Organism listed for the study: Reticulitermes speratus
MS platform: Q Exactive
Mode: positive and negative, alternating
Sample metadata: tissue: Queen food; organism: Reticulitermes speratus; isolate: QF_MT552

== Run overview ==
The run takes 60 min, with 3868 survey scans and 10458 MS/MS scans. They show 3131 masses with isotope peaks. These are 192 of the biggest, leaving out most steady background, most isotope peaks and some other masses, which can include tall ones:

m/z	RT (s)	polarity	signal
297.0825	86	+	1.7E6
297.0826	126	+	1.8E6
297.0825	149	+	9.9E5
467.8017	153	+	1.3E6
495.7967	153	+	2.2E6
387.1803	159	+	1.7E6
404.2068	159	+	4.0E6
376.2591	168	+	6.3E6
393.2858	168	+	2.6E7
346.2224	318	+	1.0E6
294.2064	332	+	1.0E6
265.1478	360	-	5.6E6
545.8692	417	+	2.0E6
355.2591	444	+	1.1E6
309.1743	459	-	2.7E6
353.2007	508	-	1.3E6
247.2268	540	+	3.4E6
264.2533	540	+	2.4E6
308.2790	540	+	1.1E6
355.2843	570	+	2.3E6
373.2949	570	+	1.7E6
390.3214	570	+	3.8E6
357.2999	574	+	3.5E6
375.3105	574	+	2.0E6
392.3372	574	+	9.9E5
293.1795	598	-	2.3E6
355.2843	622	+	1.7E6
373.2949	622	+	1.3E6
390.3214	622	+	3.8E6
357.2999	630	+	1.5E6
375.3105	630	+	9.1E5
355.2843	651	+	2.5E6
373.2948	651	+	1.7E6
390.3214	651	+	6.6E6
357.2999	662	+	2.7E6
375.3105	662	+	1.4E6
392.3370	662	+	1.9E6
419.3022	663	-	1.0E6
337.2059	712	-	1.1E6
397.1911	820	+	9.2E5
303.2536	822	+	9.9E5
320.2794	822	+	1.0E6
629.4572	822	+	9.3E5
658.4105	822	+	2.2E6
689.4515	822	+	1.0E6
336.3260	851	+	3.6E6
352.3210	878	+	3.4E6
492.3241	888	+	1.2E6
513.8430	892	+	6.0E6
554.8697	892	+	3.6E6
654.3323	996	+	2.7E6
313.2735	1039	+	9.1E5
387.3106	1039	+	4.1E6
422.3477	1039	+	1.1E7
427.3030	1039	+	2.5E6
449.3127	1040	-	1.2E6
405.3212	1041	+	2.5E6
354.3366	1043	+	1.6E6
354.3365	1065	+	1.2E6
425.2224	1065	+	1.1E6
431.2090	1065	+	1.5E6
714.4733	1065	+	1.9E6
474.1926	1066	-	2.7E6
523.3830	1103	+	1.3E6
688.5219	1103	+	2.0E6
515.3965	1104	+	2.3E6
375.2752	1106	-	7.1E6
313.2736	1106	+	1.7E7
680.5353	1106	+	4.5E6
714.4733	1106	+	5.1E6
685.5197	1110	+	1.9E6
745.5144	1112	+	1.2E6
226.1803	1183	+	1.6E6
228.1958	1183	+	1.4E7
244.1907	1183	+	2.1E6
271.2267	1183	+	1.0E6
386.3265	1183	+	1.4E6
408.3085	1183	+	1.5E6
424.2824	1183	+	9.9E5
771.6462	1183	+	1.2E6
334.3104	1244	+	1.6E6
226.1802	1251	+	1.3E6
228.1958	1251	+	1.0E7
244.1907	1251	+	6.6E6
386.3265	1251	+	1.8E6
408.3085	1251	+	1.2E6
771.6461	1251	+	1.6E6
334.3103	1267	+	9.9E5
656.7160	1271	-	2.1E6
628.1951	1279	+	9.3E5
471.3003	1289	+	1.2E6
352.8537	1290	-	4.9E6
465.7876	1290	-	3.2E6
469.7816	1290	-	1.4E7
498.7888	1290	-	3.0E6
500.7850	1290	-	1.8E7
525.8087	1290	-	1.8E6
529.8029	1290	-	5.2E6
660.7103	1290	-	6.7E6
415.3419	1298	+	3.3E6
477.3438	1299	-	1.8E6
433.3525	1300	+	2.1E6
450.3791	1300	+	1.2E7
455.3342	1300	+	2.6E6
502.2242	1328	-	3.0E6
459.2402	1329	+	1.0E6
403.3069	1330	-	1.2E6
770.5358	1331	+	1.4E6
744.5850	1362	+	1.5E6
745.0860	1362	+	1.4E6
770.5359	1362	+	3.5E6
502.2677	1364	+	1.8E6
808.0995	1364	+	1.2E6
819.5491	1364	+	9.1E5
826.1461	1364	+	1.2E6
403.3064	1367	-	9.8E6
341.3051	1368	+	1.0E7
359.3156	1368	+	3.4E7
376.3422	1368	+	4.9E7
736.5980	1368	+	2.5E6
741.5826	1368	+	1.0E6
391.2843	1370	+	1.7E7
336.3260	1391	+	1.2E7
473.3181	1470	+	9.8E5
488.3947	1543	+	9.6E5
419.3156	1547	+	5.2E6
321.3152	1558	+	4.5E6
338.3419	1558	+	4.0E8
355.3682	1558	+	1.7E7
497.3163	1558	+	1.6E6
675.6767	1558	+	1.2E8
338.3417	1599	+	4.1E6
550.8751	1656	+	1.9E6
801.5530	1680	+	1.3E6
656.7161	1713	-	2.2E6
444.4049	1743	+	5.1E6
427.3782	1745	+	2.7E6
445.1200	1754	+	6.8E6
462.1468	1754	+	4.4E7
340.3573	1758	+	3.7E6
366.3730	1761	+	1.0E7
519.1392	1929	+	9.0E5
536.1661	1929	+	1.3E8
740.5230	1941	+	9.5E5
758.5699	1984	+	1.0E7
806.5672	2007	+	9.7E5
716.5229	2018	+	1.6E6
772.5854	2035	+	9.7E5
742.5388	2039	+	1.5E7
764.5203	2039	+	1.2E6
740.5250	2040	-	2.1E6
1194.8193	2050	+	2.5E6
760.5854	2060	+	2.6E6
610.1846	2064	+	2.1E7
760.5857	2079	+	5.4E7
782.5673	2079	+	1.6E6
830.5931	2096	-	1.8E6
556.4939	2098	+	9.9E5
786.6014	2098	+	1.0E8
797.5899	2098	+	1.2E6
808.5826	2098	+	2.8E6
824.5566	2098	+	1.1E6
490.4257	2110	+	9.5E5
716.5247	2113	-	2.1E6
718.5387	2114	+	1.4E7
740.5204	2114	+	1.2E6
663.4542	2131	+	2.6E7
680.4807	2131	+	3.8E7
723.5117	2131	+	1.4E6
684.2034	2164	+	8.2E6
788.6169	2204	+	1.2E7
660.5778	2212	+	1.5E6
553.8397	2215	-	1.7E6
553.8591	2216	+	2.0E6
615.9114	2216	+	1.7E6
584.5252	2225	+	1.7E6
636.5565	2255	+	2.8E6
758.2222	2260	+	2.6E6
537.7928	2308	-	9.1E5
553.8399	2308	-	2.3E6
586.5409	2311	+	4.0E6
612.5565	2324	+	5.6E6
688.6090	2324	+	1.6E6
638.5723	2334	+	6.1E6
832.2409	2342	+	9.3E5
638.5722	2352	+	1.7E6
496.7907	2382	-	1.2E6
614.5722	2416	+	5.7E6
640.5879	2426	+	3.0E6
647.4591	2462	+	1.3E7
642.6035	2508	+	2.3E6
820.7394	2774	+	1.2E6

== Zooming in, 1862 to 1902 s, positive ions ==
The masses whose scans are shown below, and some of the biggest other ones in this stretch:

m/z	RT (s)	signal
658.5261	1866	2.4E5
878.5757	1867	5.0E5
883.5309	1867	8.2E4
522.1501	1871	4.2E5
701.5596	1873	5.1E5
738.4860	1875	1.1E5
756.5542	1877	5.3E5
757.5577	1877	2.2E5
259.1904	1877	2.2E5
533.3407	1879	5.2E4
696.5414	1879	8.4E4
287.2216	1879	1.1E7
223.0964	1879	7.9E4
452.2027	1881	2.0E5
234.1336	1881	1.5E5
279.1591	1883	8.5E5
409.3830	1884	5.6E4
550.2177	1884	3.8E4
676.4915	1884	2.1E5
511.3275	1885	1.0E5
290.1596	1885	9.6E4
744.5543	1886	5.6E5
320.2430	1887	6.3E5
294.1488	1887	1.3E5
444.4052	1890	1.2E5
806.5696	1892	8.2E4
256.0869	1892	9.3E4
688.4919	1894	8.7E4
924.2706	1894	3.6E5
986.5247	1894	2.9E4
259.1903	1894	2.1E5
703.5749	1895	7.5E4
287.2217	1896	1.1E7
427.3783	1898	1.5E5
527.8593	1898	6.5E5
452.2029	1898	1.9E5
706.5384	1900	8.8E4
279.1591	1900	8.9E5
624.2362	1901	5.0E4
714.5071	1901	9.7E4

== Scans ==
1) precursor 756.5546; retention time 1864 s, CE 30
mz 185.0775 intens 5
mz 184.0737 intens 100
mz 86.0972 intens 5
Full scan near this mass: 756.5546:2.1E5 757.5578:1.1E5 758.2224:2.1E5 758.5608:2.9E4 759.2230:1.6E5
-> [M+H]+ of PC 34:3, C42H78NO8P (rule-based lipid annotation). Only the total of carbons and double bonds is known.
Peak assignments:
  184.0737 C5H15NO4P+
  86.0972 C5H12N+

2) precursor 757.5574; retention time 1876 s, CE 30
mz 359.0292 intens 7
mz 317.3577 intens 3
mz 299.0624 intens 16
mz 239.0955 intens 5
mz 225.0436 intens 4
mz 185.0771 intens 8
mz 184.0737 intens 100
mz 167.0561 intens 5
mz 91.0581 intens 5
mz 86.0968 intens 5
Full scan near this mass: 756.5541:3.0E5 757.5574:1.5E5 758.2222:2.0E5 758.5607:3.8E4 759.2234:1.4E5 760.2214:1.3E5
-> Probably PC 34:3, C42H78NO8P, as [M+H]+. The selected precursor is its M+1 isotope peak. Estimated probability 0.88. The spectrum may be mixed.

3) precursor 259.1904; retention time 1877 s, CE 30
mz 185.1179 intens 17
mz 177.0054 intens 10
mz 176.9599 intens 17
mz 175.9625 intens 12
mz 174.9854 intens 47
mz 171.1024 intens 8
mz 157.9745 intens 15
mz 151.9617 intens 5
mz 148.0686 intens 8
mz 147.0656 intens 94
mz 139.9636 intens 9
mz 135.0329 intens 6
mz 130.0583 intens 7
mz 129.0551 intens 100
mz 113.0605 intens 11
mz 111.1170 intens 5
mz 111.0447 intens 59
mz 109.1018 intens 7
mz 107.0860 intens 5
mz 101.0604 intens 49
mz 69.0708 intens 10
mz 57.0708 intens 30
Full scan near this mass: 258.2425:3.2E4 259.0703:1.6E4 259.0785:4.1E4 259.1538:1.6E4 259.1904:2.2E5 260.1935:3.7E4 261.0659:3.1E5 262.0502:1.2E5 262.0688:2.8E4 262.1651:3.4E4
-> Ion C14H27O4+, likely [M+H]+ of C14H26O4; structure open. Estimated probability 0.98. Class: Fatty Acyls.
Chance of each structure for C14H26O4 [M+H]+:
  Diisobutyl adipate, CC(C)COC(=O)CCCCC(=O)OCC(C)C, p=0.49
  dibutyladipate, CCCCOC(=O)CCCCC(=O)OCCCC, p=0.13
  something else, p=0.38
Peak assignments:
  185.1179 C10H17O3+ (loss of C4H10O)
  171.1024 C9H15O3+ (loss of C5H12O)
  147.0656 C6H11O4+
  129.0551 C6H9O3+
  113.0605 C6H9O2+
  111.1170 C8H15+
  111.0447 C6H7O2+
  109.1018 C8H13+
  107.0860 C8H11+
  101.0604 C5H9O2+
  69.0708 C5H9+
  57.0708 C4H9+

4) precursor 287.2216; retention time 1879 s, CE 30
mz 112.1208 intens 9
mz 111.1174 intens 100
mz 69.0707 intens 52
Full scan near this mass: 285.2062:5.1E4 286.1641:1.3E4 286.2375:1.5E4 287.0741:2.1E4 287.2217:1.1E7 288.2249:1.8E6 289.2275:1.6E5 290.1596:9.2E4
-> 2,2,4-Trimethyl-1,3-pentadienol diisobutyrate, CC(C)C(=O)OCC(C)(C)C(OC(=O)C(C)C)C(C)C; C16H30O4, [M+H]+. No standard was run. Estimated probability 0.93. Class: Carboxylic acids and derivatives.
Chance of each structure for C16H30O4 [M+H]+:
  2,2,4-Trimethyl-1,3-pentadienol diisobutyrate, CC(C)C(=O)OCC(C)(C)C(OC(=O)C(C)C)C(C)C, p=0.93
  something else, p=0.07
Peak assignments:
  111.1174 C8H15+
  69.0707 C5H9+

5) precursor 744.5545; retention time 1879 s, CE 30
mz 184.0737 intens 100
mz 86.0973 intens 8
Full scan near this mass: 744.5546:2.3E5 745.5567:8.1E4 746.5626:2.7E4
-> Composition C41H79NO8P+; not identified further. Estimated probability 1.00. Class: Glycerophospholipids.
Peak assignments:
  184.0737 C5H15NO4P+
  86.0973 C5H12N+

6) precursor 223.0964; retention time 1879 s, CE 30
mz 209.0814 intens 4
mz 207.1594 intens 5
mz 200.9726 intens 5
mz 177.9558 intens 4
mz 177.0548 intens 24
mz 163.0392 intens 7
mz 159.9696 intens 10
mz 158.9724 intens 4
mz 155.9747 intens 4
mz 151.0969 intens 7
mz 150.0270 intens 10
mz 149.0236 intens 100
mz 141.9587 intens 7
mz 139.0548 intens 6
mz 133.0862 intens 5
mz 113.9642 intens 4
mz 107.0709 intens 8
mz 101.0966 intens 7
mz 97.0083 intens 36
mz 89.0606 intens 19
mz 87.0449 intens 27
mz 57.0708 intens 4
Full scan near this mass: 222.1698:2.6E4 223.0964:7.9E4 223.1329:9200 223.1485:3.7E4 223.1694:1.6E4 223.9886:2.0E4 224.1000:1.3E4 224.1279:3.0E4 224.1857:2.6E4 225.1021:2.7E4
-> Composition C12H15O4+; not identified further. Estimated probability 0.99.
Chance of each structure for C12H14O4 [M+H]+:
  Diethyl phthalate, CCOC(=O)c1ccccc1C(=O)OCC, p=0.26
  Monobutyl phthalate, CCCCOC(=O)c1ccccc1C(=O)O, p=0.04
  something else, p=0.70
Peak assignments:
  209.0814 C11H13O4+ (loss of CH2)
  177.0548 C10H9O3+ (loss of C2H6O)
  163.0392 C9H7O3+ (loss of C3H8O)
  149.0236 C8H5O3+ (loss of C4H10O)
  139.0548 C11H7+
  107.0709 C4H11O3+
  89.0606 C4H9O2+
  87.0449 C4H7O2+
  57.0708 C4H9+

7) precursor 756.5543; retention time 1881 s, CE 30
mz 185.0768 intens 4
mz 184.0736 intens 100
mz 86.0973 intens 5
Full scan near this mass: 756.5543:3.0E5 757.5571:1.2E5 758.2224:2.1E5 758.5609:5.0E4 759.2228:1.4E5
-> Fragments are those of a phosphatidylcholine. Mass fits PC 34:3, C42H78NO8P, as [M+H]+.
Peak assignments:
  184.0736 C5H15NO4P+
  86.0973 C5H12N+

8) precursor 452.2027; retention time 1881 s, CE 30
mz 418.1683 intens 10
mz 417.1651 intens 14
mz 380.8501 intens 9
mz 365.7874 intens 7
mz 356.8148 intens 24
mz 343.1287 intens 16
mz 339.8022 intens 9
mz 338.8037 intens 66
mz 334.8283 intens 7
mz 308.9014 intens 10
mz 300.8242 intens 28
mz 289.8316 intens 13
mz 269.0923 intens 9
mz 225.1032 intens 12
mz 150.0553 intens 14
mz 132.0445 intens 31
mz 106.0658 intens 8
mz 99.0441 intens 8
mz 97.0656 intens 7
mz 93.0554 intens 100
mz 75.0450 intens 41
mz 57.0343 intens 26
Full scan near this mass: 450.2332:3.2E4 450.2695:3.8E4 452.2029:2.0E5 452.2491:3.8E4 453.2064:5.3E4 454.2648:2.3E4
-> Ion C21H30N3O8+, likely [M+NH4]+ of C21H26N2O8; structure open. Estimated probability 0.88. Class: Benzene and substituted derivatives. This scan alone may not settle the call.
Chance of each structure for C21H26N2O8 [M+NH4]+:
  O=C(Nc1ccc(Cc2ccc(NC(=O)OCC(O)CO)cc2)cc1)OCC(O)CO (in silico), p=0.17
  O=C(Nc1ccc(Cc2ccc(NC(=O)OC(CO)CO)cc2)cc1)OC(CO)CO, p=0.05
  something else, p=0.78
Peak assignments:
  225.1032 C14H13N2O+
  150.0553 C8H8NO2+
  132.0445 C8H6NO+
  106.0658 C7H8N+
  99.0441 C5H7O2+
  97.0656 C6H9O+
  93.0554 C3H9O3+
  75.0450 C3H7O2+
  57.0343 C3H5O+

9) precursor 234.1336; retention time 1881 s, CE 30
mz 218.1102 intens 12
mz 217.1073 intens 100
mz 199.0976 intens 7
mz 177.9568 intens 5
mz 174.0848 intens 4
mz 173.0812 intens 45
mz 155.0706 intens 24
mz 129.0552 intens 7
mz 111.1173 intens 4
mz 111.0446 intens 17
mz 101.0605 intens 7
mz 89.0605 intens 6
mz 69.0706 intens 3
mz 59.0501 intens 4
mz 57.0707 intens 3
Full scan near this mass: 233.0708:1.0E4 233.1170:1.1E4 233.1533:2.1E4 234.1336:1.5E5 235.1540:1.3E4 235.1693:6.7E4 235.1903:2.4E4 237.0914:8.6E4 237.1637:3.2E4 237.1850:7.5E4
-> Composition C10H20NO5+; not identified further. Estimated probability 1.00.
Peak assignments:
  217.1073 C10H17O5+ (loss of NH3)
  199.0976 C10H15O4+ (loss of H2O + NH3)
  173.0812 C8H13O4+ (loss of C2H7NO)
  155.0706 C8H11O3+
  129.0552 C6H9O3+
  111.1173 C8H15+
  111.0446 C6H7O2+
  101.0605 C5H9O2+
  89.0605 C4H9O2+

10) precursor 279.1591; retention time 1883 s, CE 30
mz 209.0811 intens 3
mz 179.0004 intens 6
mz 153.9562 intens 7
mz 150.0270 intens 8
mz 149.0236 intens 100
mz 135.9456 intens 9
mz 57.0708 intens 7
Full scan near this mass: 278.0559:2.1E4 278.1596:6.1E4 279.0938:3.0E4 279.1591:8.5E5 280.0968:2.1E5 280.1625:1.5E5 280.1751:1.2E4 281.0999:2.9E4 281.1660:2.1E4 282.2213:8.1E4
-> Ion C16H23O4+, likely [M+H]+ of C16H22O4; structure open. Estimated probability 1.00. Class: Benzene and substituted derivatives.
Peak assignments:
  149.0236 C8H5O3+
  57.0708 C4H9+

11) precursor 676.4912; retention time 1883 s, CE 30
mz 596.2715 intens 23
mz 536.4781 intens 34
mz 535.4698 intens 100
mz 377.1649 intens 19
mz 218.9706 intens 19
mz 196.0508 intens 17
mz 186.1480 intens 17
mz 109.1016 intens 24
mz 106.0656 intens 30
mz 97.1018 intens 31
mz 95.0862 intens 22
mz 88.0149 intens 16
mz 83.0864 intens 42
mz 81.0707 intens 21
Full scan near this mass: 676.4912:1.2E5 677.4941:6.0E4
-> Composition C36H71NO8P+; not identified further.

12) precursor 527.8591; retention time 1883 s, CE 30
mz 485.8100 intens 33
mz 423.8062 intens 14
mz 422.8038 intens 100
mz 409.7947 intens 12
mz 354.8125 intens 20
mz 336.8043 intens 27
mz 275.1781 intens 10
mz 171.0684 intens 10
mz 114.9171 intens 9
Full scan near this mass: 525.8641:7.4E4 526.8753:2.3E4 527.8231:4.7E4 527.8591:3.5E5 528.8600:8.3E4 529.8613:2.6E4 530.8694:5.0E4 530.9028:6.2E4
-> Likely inorganic or metal-containing ion. Estimated probability 0.80.

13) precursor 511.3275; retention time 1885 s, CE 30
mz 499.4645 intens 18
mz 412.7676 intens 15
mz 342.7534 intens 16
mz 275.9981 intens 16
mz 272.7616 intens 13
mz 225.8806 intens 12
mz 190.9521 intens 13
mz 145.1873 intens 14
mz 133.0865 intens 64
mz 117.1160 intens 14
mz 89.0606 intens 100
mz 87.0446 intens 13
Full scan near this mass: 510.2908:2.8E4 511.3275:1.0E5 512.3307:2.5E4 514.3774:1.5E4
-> No annotation.

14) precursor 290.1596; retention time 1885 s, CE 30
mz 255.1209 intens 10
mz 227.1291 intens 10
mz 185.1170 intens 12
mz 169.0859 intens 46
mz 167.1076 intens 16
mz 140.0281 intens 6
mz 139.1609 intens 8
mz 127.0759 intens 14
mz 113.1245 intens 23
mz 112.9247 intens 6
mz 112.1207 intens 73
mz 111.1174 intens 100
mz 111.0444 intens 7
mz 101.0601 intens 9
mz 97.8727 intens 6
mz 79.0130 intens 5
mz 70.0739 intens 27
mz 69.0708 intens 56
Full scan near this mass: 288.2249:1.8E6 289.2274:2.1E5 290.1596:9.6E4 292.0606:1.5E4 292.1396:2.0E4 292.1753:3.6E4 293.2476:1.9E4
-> Tentative composition C13H24NO6+. Estimated probability 0.64.
Peak assignments:
  227.1291 C12H19O4+ (loss of CH5NO2)
  185.1170 C10H17O3+
  169.0859 C9H13O3+
  167.1076 C10H15O2+
  127.0759 C7H11O2+
  111.1174 C8H15+
  111.0444 C6H7O2+
  101.0601 C5H9O2+
  69.0708 C5H9+

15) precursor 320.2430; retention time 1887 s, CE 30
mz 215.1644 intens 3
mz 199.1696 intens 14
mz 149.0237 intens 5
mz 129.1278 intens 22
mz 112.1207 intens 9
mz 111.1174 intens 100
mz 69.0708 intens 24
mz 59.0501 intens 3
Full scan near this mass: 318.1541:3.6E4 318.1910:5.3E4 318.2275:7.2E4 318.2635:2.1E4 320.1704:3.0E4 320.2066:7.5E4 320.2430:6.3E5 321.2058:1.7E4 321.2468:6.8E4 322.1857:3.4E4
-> Ion C16H34NO5+, likely [M+NH4]+ of C16H30O5; structure open. Estimated probability 0.96.
Peak assignments:
  199.1696 C12H23O2+
  129.1278 C8H17O+
  111.1174 C8H15+
  69.0708 C5H9+

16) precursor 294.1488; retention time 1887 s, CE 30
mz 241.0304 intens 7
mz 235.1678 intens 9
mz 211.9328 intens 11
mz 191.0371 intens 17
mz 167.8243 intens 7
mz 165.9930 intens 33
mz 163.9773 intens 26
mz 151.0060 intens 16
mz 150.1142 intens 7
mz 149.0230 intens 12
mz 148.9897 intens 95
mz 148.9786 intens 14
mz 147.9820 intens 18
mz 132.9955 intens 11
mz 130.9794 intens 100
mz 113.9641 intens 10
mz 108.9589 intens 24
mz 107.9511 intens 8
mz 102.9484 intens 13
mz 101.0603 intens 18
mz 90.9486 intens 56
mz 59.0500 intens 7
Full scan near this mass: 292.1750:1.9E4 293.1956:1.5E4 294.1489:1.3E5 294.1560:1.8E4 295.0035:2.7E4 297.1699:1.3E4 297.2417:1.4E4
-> Probably not a sample metabolite as such: iron adduct ion, FeC12H30O4+. Estimated probability 0.76.

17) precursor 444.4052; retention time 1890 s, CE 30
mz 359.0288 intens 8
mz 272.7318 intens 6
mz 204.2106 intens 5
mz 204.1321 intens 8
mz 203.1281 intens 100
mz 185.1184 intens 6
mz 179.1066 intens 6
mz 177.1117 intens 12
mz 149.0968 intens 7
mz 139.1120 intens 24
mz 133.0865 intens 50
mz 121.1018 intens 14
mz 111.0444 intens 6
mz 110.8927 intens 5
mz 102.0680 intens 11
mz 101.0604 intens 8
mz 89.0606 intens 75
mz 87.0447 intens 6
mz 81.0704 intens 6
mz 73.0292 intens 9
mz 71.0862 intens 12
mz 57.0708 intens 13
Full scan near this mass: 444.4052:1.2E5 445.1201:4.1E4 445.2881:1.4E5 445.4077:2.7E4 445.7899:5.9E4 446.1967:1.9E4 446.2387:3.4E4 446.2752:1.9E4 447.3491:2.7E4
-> Ion C26H54NO4+, likely [M+NH4]+ of C26H50O4; structure open. Estimated probability 0.97. Class: Fatty Acyls.
Chance of each structure for C26H50O4 [M+NH4]+:
  Dioctyl sebacate, CCCCCCCCOC(=O)CCCCCCCCC(=O)OCCCCCCCC, p=0.25
  bis (2ethylhexyl) sebacate, CCCCC(CC)COC(=O)CCCCCCCCC(=O)OCC(CC)CCCC, p=0.11
  bis(6-methylheptyl) decanedioate, CC(C)CCCCCOC(=O)CCCCCCCCC(=O)OCCCCCC(C)C, p=0.07
  something else, p=0.57
Peak assignments:
  203.1281 C10H19O4+
  185.1184 C10H17O3+
  179.1066 C11H15O2+
  149.0968 C10H13O+
  139.1120 C9H15O+
  121.1018 C9H13+
  111.0444 C6H7O2+
  101.0604 C5H9O2+
  87.0447 C4H7O2+
  81.0704 C6H9+
  73.0292 C3H5O2+
  71.0862 C5H11+
  57.0708 C4H9+

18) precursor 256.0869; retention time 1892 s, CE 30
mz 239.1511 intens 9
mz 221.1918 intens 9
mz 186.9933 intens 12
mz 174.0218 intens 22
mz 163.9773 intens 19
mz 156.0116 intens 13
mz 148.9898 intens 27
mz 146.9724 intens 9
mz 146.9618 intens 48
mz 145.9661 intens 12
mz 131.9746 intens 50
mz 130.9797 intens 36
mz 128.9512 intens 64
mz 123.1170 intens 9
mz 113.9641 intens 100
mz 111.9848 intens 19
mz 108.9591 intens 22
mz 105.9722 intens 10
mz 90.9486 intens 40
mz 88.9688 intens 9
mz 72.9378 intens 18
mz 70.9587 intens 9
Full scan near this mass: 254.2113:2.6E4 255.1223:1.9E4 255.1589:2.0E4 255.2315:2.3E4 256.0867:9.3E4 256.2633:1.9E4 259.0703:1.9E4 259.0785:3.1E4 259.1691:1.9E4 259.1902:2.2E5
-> Probably not a sample metabolite as such: iron adduct ion, FeC10H20N2O2+. Estimated probability 0.95.

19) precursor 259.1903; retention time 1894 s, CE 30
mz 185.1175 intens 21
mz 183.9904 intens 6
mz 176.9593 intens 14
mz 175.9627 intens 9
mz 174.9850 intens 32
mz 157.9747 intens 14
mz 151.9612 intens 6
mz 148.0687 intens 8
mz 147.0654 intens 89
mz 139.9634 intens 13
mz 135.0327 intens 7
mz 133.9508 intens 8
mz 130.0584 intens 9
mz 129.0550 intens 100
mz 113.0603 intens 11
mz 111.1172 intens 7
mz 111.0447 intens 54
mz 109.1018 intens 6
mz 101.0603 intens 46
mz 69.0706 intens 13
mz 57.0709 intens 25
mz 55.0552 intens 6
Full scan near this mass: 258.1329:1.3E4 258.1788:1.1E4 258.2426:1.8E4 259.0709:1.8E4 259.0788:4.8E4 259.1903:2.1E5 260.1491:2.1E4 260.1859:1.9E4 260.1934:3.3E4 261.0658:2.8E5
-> Ion C14H27O4+, likely [M+H]+ of C14H26O4; structure open. Estimated probability 0.98. Class: Fatty Acyls.
Chance of each structure for C14H26O4 [M+H]+:
  Diisobutyl adipate, CC(C)COC(=O)CCCCC(=O)OCC(C)C, p=0.49
  dibutyladipate, CCCCOC(=O)CCCCC(=O)OCCCC, p=0.13
  something else, p=0.38
Peak assignments:
  185.1175 C10H17O3+ (loss of C4H10O)
  147.0654 C6H11O4+
  129.0550 C6H9O3+
  113.0603 C6H9O2+
  111.1172 C8H15+
  111.0447 C6H7O2+
  109.1018 C8H13+
  101.0603 C5H9O2+
  69.0706 C5H9+
  57.0709 C4H9+
  55.0552 C4H7+

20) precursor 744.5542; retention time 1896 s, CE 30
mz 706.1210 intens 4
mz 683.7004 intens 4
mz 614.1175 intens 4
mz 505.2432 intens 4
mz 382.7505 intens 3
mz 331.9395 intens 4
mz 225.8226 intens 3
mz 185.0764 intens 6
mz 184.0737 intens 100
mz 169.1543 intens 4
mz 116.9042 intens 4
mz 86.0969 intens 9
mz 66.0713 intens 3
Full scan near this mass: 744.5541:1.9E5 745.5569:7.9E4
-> Composition C41H79NO8P+; not identified further. Estimated probability 1.00. Class: Glycerophospholipids.
Peak assignments:
  184.0737 C5H15NO4P+
  86.0969 C5H12N+

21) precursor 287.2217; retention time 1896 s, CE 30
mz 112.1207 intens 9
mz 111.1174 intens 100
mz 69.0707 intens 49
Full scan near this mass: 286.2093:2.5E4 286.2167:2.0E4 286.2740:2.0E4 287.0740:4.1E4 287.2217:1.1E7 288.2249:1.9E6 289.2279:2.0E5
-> 2,2,4-Trimethyl-1,3-pentadienol diisobutyrate, CC(C)C(=O)OCC(C)(C)C(OC(=O)C(C)C)C(C)C; C16H30O4, [M+H]+. No standard was run. Estimated probability 0.93. Class: Carboxylic acids and derivatives.
Chance of each structure for C16H30O4 [M+H]+:
  2,2,4-Trimethyl-1,3-pentadienol diisobutyrate, CC(C)C(=O)OCC(C)(C)C(OC(=O)C(C)C)C(C)C, p=0.93
  something else, p=0.07
Peak assignments:
  111.1174 C8H15+
  69.0707 C5H9+

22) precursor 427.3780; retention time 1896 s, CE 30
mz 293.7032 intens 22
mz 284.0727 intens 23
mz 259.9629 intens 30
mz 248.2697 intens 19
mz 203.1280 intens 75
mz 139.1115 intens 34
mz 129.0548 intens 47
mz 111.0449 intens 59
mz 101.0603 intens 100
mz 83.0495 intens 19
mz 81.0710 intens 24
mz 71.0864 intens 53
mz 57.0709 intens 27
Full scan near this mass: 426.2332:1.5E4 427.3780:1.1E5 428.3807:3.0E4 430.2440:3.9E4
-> Ion C26H51O4+, likely [M+H]+ of C26H50O4; structure open. Estimated probability 0.94. Class: Fatty Acyls.
Peak assignments:
  203.1280 C10H19O4+
  139.1115 C9H15O+
  129.0548 C6H9O3+
  111.0449 C6H7O2+
  101.0603 C5H9O2+
  83.0495 C5H7O+
  81.0710 C6H9+
  71.0864 C5H11+
  57.0709 C4H9+

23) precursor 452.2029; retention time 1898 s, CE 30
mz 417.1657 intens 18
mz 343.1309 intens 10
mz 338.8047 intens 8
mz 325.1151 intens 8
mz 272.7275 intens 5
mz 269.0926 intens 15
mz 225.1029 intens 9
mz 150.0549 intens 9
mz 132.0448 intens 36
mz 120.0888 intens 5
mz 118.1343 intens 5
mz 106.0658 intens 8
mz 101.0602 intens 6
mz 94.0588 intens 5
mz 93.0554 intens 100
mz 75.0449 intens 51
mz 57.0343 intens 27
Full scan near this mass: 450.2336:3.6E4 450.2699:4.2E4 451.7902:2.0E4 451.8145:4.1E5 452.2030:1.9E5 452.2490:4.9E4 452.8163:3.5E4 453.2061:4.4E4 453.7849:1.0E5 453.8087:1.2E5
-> Ion C21H30N3O8+, likely [M+NH4]+ of C21H26N2O8; structure open. Estimated probability 0.94. Class: Benzene and substituted derivatives.
Chance of each structure for C21H26N2O8 [M+NH4]+:
  O=C(Nc1ccc(Cc2ccc(NC(=O)OCC(O)CO)cc2)cc1)OCC(O)CO (in silico), p=0.21
  O=C(Nc1ccc(Cc2ccc(NC(=O)OC(CO)CO)cc2)cc1)OC(CO)CO, p=0.06
  something else, p=0.73
Peak assignments:
  417.1657 C21H25N2O7+ (loss of H2O + NH3)
  225.1029 C14H13N2O+
  150.0549 C8H8NO2+
  132.0448 C8H6NO+
  118.1343 C5H16N3+
  106.0658 C7H8N+
  101.0602 C5H9O2+
  93.0554 C3H9O3+
  75.0449 C3H7O2+
  57.0343 C3H5O+

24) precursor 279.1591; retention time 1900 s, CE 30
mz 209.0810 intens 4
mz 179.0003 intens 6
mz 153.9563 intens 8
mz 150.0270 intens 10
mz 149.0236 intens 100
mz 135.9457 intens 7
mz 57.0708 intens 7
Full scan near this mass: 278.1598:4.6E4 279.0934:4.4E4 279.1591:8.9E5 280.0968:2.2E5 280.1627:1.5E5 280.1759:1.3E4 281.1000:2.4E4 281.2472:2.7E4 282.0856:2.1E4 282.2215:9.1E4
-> Ion C16H23O4+, likely [M+H]+ of C16H22O4; structure open. Estimated probability 1.00. Class: Benzene and substituted derivatives.
Peak assignments:
  149.0236 C8H5O3+
  57.0708 C4H9+

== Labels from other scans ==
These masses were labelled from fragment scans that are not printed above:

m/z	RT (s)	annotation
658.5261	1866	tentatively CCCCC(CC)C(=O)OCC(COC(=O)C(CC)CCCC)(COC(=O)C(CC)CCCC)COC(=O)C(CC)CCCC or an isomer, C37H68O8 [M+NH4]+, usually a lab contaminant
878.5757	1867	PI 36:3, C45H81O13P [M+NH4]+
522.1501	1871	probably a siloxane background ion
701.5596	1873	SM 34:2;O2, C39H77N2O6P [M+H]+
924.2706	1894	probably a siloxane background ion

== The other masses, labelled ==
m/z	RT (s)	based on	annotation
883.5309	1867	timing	probably [M+Na]+ of the molecule that gives 878.5757 (PI 36:3)
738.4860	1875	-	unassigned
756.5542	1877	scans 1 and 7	PC 34:3, C42H78NO8P [M+H]+
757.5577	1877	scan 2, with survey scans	probably an isotope peak of 756.5542
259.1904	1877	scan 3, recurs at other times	probably C14H26O4 [M+H]+ (perhaps background, or a peak's tail)
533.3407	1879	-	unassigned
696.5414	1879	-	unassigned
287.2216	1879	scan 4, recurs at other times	2,2,4-Trimethyl-1,3-pentadienol diisobutyrate, C16H30O4 [M+H]+, usually a lab contaminant (perhaps background, or a peak's tail)
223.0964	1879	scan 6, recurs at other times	C12H15O4+ (perhaps background, or a peak's tail)
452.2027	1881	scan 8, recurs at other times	probably C21H26N2O8 [M+NH4]+ (perhaps background, or a peak's tail)
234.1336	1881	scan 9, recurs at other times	C10H20NO5+ (perhaps background, or a peak's tail)
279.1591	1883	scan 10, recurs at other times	probably C16H22O4 [M+H]+ (perhaps background, or a peak's tail)
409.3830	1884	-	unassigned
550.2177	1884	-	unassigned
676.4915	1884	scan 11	probably C36H71NO8P+
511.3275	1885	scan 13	unassigned
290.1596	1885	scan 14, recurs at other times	tentatively C13H24NO6+ (perhaps background, or a peak's tail)
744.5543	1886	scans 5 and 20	C41H79NO8P+
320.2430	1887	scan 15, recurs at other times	probably C16H30O5 [M+NH4]+ (perhaps background, or a peak's tail)
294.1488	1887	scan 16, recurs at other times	probably an iron adduct ion (perhaps background, or a peak's tail)
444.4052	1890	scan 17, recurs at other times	probably C26H50O4 [M+NH4]+ (perhaps background, or a peak's tail)
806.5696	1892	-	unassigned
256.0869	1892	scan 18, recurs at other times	probably an iron adduct ion (perhaps background, or a peak's tail)
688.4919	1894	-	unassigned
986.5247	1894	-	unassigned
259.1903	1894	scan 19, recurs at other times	probably C14H26O4 [M+H]+ (perhaps background, or a peak's tail)
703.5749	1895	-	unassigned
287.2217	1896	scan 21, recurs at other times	2,2,4-Trimethyl-1,3-pentadienol diisobutyrate, C16H30O4 [M+H]+, usually a lab contaminant (perhaps background, or a peak's tail)
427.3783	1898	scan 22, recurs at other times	probably C26H50O4 [M+H]+ (perhaps background, or a peak's tail)
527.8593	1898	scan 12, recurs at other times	probably an inorganic or metal-containing ion (perhaps background, or a peak's tail)
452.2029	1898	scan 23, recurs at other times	probably C21H26N2O8 [M+NH4]+ (perhaps background, or a peak's tail)
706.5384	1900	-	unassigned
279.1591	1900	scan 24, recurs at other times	probably C16H22O4 [M+H]+ (perhaps background, or a peak's tail)
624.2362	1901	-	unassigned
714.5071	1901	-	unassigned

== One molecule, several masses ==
- At 1867 s, 2 masses probably come from one molecule, PI 36:3 (C45H81O13P): 878.5757 [M+NH4]+ and 883.5309 [M+Na]+.